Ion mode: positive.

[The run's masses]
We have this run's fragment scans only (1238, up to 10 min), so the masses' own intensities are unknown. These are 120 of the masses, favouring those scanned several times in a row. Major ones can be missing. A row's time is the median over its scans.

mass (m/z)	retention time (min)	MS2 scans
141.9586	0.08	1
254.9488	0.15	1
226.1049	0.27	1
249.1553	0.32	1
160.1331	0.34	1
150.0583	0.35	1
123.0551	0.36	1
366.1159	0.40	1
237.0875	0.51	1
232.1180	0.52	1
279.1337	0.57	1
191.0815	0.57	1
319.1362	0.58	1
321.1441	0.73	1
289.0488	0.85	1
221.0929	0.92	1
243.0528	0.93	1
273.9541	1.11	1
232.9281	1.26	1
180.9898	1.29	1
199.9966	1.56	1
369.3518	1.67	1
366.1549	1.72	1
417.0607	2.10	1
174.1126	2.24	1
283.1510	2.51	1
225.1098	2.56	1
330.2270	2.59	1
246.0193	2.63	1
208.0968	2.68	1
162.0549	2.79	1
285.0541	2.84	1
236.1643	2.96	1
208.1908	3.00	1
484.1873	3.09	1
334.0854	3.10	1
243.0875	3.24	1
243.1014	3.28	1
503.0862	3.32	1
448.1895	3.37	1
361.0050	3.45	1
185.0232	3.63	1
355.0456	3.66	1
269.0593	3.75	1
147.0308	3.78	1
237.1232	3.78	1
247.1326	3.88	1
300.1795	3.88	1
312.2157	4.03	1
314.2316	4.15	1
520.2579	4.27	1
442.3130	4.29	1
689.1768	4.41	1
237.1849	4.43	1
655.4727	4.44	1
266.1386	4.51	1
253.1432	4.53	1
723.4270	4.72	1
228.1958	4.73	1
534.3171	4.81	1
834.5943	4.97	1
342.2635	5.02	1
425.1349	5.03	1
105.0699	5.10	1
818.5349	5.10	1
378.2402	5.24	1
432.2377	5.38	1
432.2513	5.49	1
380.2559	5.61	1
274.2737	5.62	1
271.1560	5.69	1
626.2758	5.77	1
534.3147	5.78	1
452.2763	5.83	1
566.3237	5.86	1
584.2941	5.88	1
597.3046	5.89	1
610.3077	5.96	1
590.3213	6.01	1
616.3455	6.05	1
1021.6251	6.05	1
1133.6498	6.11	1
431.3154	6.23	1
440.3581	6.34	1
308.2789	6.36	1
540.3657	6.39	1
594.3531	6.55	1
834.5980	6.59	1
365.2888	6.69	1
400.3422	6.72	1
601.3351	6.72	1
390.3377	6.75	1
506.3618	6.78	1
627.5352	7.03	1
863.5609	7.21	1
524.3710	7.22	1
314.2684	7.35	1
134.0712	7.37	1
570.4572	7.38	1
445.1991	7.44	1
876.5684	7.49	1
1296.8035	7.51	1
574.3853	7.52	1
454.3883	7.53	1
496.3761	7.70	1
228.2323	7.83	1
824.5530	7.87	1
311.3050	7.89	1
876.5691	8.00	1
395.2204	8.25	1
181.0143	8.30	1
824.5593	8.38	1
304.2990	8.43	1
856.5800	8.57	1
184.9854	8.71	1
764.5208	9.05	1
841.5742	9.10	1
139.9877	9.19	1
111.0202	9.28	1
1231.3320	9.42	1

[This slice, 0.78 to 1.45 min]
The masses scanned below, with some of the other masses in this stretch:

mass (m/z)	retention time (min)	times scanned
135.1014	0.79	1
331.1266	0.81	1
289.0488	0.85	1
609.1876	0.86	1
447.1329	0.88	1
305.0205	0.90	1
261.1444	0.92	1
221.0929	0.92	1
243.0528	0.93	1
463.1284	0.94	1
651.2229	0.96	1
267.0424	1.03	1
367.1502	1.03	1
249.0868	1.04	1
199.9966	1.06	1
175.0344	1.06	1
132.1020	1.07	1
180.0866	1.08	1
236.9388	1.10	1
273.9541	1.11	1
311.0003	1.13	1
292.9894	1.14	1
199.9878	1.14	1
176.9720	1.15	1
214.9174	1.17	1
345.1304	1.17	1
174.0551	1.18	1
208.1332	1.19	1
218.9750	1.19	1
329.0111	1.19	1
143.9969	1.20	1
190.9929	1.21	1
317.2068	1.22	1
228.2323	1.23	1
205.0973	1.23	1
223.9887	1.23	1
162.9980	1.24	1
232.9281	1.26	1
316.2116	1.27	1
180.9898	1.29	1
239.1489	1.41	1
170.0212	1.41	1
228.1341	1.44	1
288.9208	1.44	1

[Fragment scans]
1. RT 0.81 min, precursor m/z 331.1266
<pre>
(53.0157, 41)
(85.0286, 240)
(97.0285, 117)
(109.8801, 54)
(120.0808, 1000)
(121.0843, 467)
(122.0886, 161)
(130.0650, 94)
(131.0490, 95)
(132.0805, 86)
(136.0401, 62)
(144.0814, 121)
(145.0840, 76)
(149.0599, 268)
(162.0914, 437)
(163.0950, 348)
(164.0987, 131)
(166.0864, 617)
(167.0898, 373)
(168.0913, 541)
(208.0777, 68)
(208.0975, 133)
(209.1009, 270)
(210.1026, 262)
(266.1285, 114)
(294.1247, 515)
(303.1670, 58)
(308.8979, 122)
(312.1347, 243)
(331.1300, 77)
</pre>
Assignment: Ion formula probably C15H20N2NaO5+. Another ion of the same compound would help confirm this.
Peak formulas, by exact mass:
- m/z 85.0286 C4H5O2+
- m/z 97.0285 C5H5O2+
- m/z 120.0808 C8H10N+
- m/z 130.0650 C9H8N+
- m/z 131.0490 C9H7O+
- m/z 132.0805 C9H10N+
- m/z 136.0401 C7H6NO2+
- m/z 144.0814 C10H10N+
- m/z 149.0599 C9H9O2+
- m/z 162.0914 C10H12NO+
- m/z 166.0864 C9H12NO2+
- m/z 208.0975 C11H14NO3+
- m/z 331.1300 C15H20N2NaO5+ precursor

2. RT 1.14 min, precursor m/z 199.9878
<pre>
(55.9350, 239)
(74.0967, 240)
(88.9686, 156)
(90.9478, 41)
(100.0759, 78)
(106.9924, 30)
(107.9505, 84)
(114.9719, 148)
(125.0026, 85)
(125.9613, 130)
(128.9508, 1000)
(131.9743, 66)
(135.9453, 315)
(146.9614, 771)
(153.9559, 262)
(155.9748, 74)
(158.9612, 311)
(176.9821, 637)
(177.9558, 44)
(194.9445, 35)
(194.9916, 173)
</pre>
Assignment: Reads as inorganic or metal-containing ion.

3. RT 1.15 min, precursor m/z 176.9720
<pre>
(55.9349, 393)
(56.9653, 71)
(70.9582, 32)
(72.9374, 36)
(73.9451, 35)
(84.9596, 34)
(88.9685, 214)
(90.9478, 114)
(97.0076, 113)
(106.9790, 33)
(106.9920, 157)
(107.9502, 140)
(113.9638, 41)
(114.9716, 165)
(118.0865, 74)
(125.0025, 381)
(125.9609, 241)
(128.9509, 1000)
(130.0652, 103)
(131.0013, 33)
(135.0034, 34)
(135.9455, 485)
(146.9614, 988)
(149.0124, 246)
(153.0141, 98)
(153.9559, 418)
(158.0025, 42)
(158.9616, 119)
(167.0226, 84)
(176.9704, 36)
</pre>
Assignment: Reads as inorganic or metal-containing ion.

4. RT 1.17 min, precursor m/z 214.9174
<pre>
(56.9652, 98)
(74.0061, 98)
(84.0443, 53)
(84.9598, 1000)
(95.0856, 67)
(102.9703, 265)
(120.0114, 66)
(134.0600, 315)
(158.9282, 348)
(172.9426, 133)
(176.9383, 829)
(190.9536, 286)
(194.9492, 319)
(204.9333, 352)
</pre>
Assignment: Reads as inorganic or metal-containing ion.

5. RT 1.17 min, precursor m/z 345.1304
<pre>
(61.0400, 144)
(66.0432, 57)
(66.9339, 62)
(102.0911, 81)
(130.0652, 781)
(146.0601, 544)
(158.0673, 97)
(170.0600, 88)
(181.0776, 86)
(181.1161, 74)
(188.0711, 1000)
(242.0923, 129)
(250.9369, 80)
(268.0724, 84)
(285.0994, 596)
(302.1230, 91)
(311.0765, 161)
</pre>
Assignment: Small ions: 130.0652 C9H8N+, 102.0911 C5H12NO+.

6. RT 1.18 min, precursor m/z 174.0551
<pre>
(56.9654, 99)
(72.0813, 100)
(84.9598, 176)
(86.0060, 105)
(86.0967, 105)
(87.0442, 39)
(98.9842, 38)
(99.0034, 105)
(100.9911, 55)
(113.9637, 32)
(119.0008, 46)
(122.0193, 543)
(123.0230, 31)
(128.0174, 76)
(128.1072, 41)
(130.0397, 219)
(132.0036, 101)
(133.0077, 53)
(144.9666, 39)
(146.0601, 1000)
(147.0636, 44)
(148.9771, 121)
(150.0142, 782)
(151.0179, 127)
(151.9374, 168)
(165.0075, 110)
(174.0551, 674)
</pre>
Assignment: C10H8NO2+; most likely C10H7NO2 as [M+H]+. No structure assigned. Much of the strong signal is not assigned to this ion.

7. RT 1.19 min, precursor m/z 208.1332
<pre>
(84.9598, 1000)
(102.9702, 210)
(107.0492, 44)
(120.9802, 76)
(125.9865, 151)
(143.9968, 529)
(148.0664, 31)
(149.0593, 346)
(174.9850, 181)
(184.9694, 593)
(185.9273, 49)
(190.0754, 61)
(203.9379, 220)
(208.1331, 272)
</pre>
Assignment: Ion formula probably C12H18NO2+. Much of the strong signal is not assigned to this ion.

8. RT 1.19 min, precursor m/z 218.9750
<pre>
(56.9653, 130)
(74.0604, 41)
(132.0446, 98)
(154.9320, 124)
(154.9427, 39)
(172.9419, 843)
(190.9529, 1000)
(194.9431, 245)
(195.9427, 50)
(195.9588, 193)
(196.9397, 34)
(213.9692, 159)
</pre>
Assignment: Reads as inorganic or metal-containing ion.

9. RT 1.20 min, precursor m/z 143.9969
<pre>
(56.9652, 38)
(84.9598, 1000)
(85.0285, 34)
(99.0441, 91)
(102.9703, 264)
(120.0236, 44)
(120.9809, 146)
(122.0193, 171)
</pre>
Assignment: Reads as inorganic or metal-containing ion.

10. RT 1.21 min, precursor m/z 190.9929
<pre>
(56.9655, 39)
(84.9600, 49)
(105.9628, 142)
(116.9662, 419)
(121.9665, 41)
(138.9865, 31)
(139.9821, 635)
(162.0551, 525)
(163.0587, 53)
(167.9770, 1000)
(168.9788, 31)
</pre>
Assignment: Reads as inorganic or metal-containing ion.

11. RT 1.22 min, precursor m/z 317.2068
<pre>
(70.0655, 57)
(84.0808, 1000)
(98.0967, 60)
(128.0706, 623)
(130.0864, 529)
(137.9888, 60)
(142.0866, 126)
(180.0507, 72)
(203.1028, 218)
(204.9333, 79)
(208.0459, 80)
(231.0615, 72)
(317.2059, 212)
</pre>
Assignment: C15H29N2O5+; most likely C15H28N2O5 as [M+H]+. No structure assigned. Class: Carboxylic acids and derivatives.
Peak formulas, by exact mass:
- m/z 70.0655 C4H8N+
- m/z 84.0808 C5H10N+
- m/z 98.0967 C6H12N+
- m/z 128.0706 C6H10NO2+
- m/z 130.0864 C6H12NO2+
- m/z 142.0866 C7H12NO2+
- m/z 203.1028 C8H15N2O4+
- m/z 317.2059 C15H29N2O5+ precursor

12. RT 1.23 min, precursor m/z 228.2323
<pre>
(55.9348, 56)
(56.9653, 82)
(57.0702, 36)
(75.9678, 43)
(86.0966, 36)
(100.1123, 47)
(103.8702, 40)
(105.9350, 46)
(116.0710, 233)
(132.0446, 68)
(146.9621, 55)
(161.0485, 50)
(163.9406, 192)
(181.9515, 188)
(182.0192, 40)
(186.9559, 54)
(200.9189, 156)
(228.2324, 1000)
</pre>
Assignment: Ion formula probably C14H30NO+.

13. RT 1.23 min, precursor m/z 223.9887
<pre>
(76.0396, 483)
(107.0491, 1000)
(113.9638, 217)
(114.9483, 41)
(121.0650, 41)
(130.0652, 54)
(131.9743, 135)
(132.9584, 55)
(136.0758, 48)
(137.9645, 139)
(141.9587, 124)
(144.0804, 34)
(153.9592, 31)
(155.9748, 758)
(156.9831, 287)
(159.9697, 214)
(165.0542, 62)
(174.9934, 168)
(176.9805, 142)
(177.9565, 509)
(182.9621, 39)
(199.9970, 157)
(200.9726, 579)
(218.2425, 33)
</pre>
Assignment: Reads as inorganic or metal-containing ion.

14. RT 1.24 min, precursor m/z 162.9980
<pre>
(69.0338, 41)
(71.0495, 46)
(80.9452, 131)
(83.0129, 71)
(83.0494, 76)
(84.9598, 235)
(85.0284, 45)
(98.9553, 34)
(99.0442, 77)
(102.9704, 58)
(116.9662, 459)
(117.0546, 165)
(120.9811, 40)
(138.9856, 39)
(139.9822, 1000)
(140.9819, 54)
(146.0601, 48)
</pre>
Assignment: Reads as inorganic or metal-containing ion. A better scan would help confirm this.

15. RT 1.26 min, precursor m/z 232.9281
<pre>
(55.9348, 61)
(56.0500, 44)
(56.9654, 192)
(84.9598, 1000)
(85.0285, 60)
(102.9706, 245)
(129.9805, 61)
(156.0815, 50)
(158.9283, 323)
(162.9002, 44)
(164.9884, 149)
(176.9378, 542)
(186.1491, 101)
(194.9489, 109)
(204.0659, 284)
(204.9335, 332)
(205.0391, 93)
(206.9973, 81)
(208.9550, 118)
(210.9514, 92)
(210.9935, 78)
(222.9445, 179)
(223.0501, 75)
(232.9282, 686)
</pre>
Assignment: Reads as inorganic or metal-containing ion.

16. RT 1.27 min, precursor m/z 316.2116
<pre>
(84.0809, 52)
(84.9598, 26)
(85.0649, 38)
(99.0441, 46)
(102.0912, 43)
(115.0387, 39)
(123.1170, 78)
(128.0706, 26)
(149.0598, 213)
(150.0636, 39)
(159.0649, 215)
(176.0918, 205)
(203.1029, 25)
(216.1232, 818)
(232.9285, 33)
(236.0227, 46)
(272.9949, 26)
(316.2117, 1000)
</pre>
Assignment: Tentatively COC(=O)CCC(=O)OCCN1C(C)(C)CC(O)CC1(C)C (C16H29NO5, [M+H]+).
Peak formulas, by exact mass:
- m/z 84.0809 C5H10N+
- m/z 85.0649 C5H9O+
- m/z 99.0441 C5H7O2+
- m/z 102.0912 C5H12NO+
- m/z 115.0387 C5H7O3+
- m/z 123.1170 C9H15+
- m/z 149.0598 C9H9O2+
- m/z 159.0649 C7H11O4+
- m/z 176.0918 C7H14NO4+
- m/z 216.1232 C10H18NO4+
- m/z 316.2117 C16H30NO5+ precursor
Possible structures for C16H29NO5 [M+H]+ (probability):
- COC(=O)CCC(=O)OCCN1C(C)(C)CC(O)CC1(C)C (0.62)
- C=C(CC(=O)OC)OOCCN1C(C)(C)CC(O)CC1(C)C (0.06)
- COC(=O)CCC(=O)OCCN1C(C)(C)CCC(O)C1(C)C (0.03)
- other (0.29)

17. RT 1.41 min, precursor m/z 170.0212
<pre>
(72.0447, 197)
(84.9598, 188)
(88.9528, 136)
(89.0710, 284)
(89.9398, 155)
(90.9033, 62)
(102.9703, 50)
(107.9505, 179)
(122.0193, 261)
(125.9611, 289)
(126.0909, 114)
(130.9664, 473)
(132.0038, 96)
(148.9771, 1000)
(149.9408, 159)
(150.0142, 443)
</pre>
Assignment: Reads as inorganic or metal-containing ion.

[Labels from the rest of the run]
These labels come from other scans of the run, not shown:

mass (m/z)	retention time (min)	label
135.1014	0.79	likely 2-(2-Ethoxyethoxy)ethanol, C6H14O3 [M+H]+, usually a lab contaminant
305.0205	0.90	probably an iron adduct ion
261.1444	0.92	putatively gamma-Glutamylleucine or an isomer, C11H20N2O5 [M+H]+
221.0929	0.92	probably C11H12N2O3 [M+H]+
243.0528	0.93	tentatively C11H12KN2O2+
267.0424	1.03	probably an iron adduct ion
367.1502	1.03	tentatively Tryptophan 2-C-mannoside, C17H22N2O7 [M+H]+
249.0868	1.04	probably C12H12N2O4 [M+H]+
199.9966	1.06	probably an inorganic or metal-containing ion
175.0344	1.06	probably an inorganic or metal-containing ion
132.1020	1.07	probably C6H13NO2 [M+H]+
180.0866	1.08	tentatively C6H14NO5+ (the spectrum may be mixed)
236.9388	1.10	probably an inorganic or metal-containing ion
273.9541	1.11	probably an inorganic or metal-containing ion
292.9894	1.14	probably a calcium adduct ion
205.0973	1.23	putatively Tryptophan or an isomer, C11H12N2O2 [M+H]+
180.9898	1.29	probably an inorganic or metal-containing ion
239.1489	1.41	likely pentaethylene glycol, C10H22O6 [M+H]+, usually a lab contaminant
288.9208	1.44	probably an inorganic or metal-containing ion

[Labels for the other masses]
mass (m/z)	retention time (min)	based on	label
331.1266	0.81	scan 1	tentatively C15H20N2NaO5+
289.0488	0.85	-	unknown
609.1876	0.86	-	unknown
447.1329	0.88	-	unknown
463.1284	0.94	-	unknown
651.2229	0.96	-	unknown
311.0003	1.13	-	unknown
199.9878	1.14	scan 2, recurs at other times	probably an inorganic or metal-containing ion (perhaps background, or a peak's tail)
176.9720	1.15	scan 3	probably an inorganic or metal-containing ion
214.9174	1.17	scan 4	probably an inorganic or metal-containing ion
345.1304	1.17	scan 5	unknown
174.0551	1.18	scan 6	probably C10H7NO2 [M+H]+ (the spectrum may be mixed)
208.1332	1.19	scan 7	tentatively C12H18NO2+ (the spectrum may be mixed)
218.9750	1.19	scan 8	probably an inorganic or metal-containing ion
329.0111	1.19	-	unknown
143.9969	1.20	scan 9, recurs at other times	probably an inorganic or metal-containing ion (perhaps background, or a peak's tail)
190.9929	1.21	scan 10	probably an inorganic or metal-containing ion
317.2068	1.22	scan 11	probably C15H28N2O5 [M+H]+
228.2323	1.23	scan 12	tentatively C14H30NO+
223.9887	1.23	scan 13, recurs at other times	probably an inorganic or metal-containing ion (perhaps background, or a peak's tail)
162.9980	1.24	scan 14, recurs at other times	probably an inorganic or metal-containing ion (perhaps background, or a peak's tail)
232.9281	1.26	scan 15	probably an inorganic or metal-containing ion
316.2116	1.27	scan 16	tentatively COC(=O)CCC(=O)OCCN1C(C)(C)CC(O)CC1(C)C, C16H29NO5 [M+H]+, usually a lab contaminant
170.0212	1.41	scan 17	probably an inorganic or metal-containing ion
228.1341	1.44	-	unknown